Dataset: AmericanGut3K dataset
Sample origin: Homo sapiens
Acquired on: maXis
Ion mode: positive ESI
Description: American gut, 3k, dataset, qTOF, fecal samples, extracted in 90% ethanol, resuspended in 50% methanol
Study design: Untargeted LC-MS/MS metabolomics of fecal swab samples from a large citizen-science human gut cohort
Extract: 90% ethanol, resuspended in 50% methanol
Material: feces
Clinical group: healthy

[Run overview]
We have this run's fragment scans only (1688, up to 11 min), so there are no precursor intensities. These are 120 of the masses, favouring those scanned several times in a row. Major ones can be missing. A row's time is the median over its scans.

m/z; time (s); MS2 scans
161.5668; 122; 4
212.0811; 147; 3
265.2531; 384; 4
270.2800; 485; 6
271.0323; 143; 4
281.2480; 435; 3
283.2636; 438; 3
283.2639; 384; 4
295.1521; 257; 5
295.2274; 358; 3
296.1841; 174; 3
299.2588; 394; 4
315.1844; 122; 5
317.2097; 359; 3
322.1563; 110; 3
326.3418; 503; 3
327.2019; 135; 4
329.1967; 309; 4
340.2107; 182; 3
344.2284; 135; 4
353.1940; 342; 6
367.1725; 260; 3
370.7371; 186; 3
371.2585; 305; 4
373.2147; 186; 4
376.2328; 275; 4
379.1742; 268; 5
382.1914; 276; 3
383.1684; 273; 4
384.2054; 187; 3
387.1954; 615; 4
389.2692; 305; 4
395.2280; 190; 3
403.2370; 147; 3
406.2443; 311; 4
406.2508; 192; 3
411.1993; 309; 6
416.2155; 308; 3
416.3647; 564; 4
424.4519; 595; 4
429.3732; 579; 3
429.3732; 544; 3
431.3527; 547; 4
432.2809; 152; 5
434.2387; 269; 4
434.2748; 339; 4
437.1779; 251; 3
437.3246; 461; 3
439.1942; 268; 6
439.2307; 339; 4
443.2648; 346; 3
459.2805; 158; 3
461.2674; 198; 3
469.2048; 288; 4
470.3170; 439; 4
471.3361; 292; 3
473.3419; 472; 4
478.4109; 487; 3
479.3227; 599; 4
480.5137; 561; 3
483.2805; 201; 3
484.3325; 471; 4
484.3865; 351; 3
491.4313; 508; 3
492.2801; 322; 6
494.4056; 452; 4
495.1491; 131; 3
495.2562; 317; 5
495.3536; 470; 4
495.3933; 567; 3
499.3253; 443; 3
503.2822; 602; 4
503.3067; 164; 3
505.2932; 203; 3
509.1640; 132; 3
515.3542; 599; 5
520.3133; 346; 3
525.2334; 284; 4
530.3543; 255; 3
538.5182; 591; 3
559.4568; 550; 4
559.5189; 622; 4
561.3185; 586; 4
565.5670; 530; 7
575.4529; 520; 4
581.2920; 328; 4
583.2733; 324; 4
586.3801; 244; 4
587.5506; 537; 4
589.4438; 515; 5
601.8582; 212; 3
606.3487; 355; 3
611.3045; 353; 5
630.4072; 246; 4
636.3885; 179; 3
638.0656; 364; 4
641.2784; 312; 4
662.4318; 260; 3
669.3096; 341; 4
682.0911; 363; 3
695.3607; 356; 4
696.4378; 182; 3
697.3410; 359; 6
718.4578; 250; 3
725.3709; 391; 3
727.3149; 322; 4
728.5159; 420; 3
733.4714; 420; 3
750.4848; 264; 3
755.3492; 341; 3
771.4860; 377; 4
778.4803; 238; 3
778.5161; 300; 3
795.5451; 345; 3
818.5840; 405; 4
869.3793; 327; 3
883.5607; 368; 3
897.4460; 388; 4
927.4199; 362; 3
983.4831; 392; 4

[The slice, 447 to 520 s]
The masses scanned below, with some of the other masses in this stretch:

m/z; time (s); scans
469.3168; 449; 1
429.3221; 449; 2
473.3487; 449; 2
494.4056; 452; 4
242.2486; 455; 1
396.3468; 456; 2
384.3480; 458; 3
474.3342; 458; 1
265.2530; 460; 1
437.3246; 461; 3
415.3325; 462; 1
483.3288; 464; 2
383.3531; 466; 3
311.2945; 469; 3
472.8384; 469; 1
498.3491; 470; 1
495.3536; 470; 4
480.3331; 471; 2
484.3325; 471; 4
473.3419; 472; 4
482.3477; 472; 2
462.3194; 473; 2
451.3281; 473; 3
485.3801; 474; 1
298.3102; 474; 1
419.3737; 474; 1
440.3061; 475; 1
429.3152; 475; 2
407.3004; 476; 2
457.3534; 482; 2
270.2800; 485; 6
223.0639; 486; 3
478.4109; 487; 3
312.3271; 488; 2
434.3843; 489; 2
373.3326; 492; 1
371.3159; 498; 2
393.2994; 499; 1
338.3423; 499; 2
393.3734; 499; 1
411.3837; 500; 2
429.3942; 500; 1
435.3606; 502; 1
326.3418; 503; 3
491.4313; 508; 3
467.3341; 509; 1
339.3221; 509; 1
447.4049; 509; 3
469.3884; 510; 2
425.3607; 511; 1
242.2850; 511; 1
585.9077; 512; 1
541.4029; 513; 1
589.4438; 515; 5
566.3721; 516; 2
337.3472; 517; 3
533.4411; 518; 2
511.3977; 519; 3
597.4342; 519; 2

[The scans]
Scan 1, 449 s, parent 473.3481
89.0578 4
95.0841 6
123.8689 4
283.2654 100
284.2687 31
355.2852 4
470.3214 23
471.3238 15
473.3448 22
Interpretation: Best ion formula, uncertain: C26H49O7+. This scan alone may not settle the call.

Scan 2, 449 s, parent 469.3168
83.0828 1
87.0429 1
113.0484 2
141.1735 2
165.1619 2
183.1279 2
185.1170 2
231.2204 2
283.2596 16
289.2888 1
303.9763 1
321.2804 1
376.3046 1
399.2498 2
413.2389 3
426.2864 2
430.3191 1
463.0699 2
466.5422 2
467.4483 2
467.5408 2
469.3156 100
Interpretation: Best ion formula, uncertain: C26H45O7+. This scan alone may not settle the call.

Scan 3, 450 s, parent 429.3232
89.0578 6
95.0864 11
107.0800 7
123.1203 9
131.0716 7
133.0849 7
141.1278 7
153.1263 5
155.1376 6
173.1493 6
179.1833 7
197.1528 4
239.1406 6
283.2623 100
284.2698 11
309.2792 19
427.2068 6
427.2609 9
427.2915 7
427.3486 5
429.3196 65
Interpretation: Best ion formula, uncertain: C24H45O6+. This scan alone may not settle the call.
Peak assignments:
- 141.1278: C9H17O+
- 153.1263: C10H17O+
- 197.1528: C12H21O2+
- 283.2623: C18H35O2+
- 309.2792: C20H37O2+
- 429.3196: precursor

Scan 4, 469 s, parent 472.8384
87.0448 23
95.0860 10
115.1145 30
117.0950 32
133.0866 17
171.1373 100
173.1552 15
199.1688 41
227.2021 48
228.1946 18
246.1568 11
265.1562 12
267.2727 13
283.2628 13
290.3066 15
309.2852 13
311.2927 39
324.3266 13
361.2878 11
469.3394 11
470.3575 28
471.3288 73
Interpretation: Small ions: 95.0860 C7H11+, 87.0448 C4H7O2+. No confident formula. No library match.

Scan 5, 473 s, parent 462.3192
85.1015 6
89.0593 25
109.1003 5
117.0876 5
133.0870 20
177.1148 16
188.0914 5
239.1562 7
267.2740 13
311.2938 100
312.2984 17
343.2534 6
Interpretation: Best ion formula, uncertain: C27H44NO5+. This scan alone may not settle the call.
Candidates for C27H40O5 [M+NH4]+, with the chance of each:
- 0.10 CC1CCC2(OC1)OC1CC3C4CCC5CC(O)CCC5(C)C4C(=O)C(=O)C3(C)C1C2C
- 0.07 CC1COC2(OC3CC4C5CCC6CC(O)CCC6(C)C5CC(=O)C4(C)C3C2C)C(=O)C1
- 0.03 Nummularogenin, CC1CCC2(OC1)OC1CC3C4CCC5CC(O)C(=O)CC5(C)C4CC(=O)C3(C)C1C2C
- 0.80 something else
Peak assignments:
- 85.1015: C6H13+
- 109.1003: C8H13+
- 188.0914: C8H14NO4+
- 311.2938: C20H39O2+

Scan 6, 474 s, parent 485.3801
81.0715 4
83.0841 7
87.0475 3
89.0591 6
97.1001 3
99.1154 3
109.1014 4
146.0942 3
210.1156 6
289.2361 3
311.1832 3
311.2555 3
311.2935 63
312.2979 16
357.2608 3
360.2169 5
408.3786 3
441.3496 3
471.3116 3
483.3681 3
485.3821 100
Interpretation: Best ion formula, uncertain: C28H53O6+. This scan alone may not settle the call.
Candidates for C28H52O6 [M+H]+, with the chance of each:
- 0.17 C=C(C)C(=O)OCCOCCOCCOC(=O)CCCCCCCCCCCCCCCCC
- 0.83 something else
Peak assignments:
- 97.1001: C7H13+
- 109.1014: C8H13+
- 289.2361: C16H33O4+
- 311.2555: C19H35O3+
- 311.2935: C20H39O2+
- 357.2608: C20H37O5+
- 485.3821: precursor

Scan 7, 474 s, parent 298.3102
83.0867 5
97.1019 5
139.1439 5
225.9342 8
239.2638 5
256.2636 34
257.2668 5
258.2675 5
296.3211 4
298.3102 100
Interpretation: Ion C19H40NO+, likely [M+H]+ of C19H39NO; structure open. This scan alone may not settle the call.
Candidates for C19H39NO [M+H]+, with the chance of each:
- 0.18 Hexadecanoic acid propylamide, CCCCCCCCCCCCCCCC(=O)NCCC
- 0.03 Palmitoylisopropylamide, CCCCCCCCCCCCCCCC(=O)NC(C)C
- 0.79 something else
Peak assignments:
- 97.1019: C7H13+
- 256.2636: C16H34NO+ loss of C3H6
- 298.3102: precursor

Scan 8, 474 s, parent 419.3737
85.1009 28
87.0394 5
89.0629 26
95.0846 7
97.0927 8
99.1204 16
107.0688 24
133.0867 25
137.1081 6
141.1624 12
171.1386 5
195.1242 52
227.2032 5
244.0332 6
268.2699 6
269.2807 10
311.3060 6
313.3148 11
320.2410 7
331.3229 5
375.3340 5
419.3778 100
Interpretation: Small ions: 171.1386 C10H19O2+, 95.0846 C7H11+, 85.1009 C6H13+. No confident formula. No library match.

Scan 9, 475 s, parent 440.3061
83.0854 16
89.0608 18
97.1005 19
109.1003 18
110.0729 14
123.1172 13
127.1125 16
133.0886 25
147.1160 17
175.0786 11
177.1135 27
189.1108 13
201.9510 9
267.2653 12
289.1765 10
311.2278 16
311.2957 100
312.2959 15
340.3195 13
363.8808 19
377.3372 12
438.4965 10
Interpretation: Small ions: 147.1160 C11H15+, 127.1125 C8H15O+, 123.1172 C9H15+, 109.1003 C8H13+, 97.1005 C7H13+, 83.0854 C6H11+. No confident formula. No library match.

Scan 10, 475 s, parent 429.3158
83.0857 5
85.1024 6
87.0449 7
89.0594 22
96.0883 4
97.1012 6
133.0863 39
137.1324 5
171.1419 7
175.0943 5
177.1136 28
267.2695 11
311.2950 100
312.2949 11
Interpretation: Small ions: 97.1012 C7H13+, 89.0594 C4H9O2+, 83.0857 C6H11+. No confident formula. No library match.

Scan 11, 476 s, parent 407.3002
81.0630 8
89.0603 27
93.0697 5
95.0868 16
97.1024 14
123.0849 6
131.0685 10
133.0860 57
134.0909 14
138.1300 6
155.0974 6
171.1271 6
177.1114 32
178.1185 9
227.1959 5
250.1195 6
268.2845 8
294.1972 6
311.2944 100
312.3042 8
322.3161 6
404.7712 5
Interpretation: Ion C21H43O7+, likely [M+H]+ of C21H42O7; structure open.
Peak assignments:
- 89.0603: C4H9O2+
- 93.0697: C7H9+
- 311.2944: C20H39O2+ loss of CH4O5

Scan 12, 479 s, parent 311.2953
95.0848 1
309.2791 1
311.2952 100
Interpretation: Ion C20H39O2+, likely [M+H]+ of C20H38O2; structure open. This scan alone may not settle the call.
Candidates, with the chance of each:
- 0.35 oleyl acetate, CCCCCCCCC=CCCCCCCCCOC(C)=O as [M+H]+
- 0.06 Vaccenyl acetate, CCCCCCC=CCCCCCCCCCCOC(C)=O as [M+H]+
- 0.06 Glycol stearate, CCCCCCCCCCCCCCCCCC(=O)OCCO as [M+H-H2O]+
- 0.04 4,5-dimethyltetradecyl 2-methylprop-2-enoate, C=C(C)C(=O)OCCCC(C)C(C)CCCCCCCCC as [M+H]+
- 0.03 Prostanoic acid, CCCCCCCCC1CCCC1CCCCCCC(=O)O as [M+H]+
- 0.46 something else
Peak assignments:
- 95.0848: C7H11+
- 311.2952: precursor

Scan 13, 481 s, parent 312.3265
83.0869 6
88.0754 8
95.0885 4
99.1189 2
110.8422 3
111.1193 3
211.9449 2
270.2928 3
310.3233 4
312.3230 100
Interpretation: Best ion formula, uncertain: C20H42NO+.

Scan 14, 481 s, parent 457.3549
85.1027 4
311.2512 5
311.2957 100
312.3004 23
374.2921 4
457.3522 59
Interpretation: Best ion formula, uncertain: C26H49O6+.
Candidates for C26H48O6 [M+H]+, with the chance of each:
- 0.40 6-(2-octadecanoyloxyethoxy)-6-oxohexanoic acid, CCCCCCCCCCCCCCCCCC(=O)OCCOC(=O)CCCCC(=O)O
- 0.60 something else
Peak assignments:
- 311.2957: C20H39O2+
- 457.3522: precursor

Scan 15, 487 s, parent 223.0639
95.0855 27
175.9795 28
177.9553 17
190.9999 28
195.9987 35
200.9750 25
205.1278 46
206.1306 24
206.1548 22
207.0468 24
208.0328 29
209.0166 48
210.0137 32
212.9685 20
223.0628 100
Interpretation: Best ion formula, uncertain: C9H19S3+. This scan alone may not settle the call. Much of the strong signal is not assigned to this ion.

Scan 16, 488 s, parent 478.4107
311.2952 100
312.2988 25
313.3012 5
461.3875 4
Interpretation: Ion formula C26H56NO6+; adduct and structure open. Much of the strong signal is not assigned to this ion.

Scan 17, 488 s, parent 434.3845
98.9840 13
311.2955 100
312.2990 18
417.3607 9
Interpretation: Ion formula C24H52NO5+; adduct and structure open. Much of the strong signal is not assigned to this ion.

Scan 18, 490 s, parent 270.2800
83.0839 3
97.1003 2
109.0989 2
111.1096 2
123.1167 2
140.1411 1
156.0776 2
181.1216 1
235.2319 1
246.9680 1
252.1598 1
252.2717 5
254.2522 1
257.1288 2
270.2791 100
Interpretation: Best ion formula, uncertain: C17H36NO+.

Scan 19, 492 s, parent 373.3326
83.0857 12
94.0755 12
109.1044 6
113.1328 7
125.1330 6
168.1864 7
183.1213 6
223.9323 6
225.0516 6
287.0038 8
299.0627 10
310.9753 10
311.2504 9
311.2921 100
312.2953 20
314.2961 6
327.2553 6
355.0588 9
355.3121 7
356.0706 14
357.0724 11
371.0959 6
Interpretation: Best ion formula, uncertain: C22H45O4+.
Candidates for C22H44O4 [M+H]+, with the chance of each:
- 0.38 2-(2-hydroxyethoxy)ethyl octadecanoate, CCCCCCCCCCCCCCCCCC(=O)OCCOCCO
- 0.08 2-(2-hydroxyethoxy)ethyl 16-methylheptadecanoate, CC(C)CCCCCCCCCCCCCCC(=O)OCCOCCO
- 0.54 something else
Peak assignments:
- 83.0857: C6H11+
- 113.1328: C8H17+
- 125.1330: C9H17+
- 311.2921: C20H39O2+ loss of C2H6O2

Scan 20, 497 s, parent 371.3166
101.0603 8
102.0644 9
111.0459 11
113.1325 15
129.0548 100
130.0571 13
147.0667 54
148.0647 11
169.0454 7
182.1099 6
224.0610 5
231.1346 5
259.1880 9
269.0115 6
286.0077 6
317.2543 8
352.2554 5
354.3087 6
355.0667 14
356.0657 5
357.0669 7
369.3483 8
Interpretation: Ion formula C22H43O4+; adduct and structure open. This scan alone may not settle the call.
Peak assignments:
- 101.0603: C5H9O2+
- 113.1325: C8H17+
- 129.0548: C6H9O3+

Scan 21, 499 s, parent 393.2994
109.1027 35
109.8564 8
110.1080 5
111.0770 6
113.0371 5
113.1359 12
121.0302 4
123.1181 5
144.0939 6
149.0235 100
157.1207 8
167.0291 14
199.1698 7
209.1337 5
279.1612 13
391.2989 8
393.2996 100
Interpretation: Best ion formula, uncertain: C24H41O4+. This scan alone may not settle the call.
Candidates for C24H40O4 [M+H]+, with the chance of each:
- 0.09 12,12-diethoxydodec-1-enoxymethoxymethylbenzene, CCOC(CCCCCCCCCC=COCOCc1ccccc1)OCC
- 0.05 CC1CCC(C(C)C)C(OC(=O)C=CC(=O)OC2CC(C)CCC2C(C)C)C1
- 0.86 something else
Peak assignments:
- 149.0235: C8H5O3+
- 199.1698: C12H23O2+
- 393.2996: precursor

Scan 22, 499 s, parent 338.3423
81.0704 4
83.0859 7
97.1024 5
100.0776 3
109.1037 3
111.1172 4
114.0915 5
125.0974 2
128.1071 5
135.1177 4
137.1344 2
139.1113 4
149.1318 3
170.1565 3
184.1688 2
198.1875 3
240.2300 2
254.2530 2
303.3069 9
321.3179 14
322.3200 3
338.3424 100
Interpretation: Ion formula C22H44NO+; adduct and structure open. This scan alone may not settle the call.

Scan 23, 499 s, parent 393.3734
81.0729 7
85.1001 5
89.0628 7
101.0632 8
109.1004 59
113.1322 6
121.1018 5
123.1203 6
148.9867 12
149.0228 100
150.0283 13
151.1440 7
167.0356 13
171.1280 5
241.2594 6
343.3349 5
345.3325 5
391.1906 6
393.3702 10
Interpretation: Best ion formula, uncertain: C26H49O2+. This scan alone may not settle the call. Much of the strong signal is not assigned to this ion.

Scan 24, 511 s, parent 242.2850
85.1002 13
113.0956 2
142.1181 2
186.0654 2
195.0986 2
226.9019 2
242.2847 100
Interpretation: Ion formula C16H36N+; adduct and structure open. Class: Organonitrogen compounds.
Peak assignments:
- 85.1002: C6H13+
- 242.2847: precursor

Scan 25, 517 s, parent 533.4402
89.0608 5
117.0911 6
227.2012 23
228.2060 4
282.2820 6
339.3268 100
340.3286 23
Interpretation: Ion C30H61O7+, likely [M+H]+ of C30H60O7; structure open.
Candidates for C30H60O7 [M+H]+, with the chance of each:
- 0.15 CCCCCCCCCCCCCCCCCCCC(=O)OCCOCCOCCOCCOCCO (in silico)
- 0.85 something else
Peak assignments:
- 117.0911: C6H13O2+
- 227.2012: C14H27O2+
- 339.3268: C22H43O2+

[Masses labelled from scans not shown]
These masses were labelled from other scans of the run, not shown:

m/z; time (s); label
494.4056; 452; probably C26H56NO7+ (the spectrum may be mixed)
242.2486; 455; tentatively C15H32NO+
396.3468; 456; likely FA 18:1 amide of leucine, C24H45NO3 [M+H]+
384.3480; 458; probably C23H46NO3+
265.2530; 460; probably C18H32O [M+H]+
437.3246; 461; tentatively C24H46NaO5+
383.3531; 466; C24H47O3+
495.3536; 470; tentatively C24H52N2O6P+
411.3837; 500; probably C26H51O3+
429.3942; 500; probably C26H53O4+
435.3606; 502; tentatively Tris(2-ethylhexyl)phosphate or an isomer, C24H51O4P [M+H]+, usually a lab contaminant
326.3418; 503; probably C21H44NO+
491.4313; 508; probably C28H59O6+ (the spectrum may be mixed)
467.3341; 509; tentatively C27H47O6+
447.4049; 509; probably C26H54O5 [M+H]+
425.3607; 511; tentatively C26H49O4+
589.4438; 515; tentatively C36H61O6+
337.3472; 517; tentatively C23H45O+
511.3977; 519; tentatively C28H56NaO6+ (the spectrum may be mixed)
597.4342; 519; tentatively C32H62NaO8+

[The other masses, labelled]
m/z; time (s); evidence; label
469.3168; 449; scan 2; tentatively C26H45O7+
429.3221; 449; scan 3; tentatively C24H45O6+
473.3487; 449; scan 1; tentatively C26H49O7+
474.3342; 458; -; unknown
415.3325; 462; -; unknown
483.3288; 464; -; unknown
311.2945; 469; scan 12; probably C20H38O2 [M+H]+
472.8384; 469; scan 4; unknown
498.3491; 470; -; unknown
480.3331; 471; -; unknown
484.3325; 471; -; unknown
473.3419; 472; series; probably a PEG-type polymer or detergent, in a series with steps of C2H4O
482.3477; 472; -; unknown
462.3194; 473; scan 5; tentatively C27H44NO5+
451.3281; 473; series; probably a PEG-type polymer or detergent, in a series with steps of C2H4O
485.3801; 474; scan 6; tentatively C28H53O6+
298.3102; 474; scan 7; probably C19H39NO [M+H]+
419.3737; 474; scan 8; unknown
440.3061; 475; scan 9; unknown
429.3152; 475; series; probably a PEG-type polymer or detergent, in a series with steps of C2H4O
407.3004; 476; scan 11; probably C21H42O7 [M+H]+, in a PEG-type series, so probably a contaminant
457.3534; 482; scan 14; tentatively C26H49O6+
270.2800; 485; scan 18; tentatively C17H36NO+
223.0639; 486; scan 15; tentatively C9H19S3+ (the spectrum may be mixed)
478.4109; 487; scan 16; probably C26H56NO6+ (the spectrum may be mixed)
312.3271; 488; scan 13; tentatively C20H42NO+
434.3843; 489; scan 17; probably C24H52NO5+ (the spectrum may be mixed)
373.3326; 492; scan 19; tentatively C22H45O4+
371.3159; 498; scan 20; probably C22H43O4+
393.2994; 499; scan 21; tentatively C24H41O4+
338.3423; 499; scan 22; probably C22H44NO+
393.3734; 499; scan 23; tentatively C26H49O2+ (the spectrum may be mixed)
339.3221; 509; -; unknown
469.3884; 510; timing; probably [M+Na]+ of the molecule that gives 447.4049 (C26H54O5)
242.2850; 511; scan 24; C16H36N+
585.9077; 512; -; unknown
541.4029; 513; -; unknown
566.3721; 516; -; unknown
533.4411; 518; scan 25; probably C30H60O7 [M+H]+

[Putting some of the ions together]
- At 509 s, 2 masses probably come from one molecule, C26H54O5: 447.4049 [M+H]+ and 469.3884 [M+Na]+.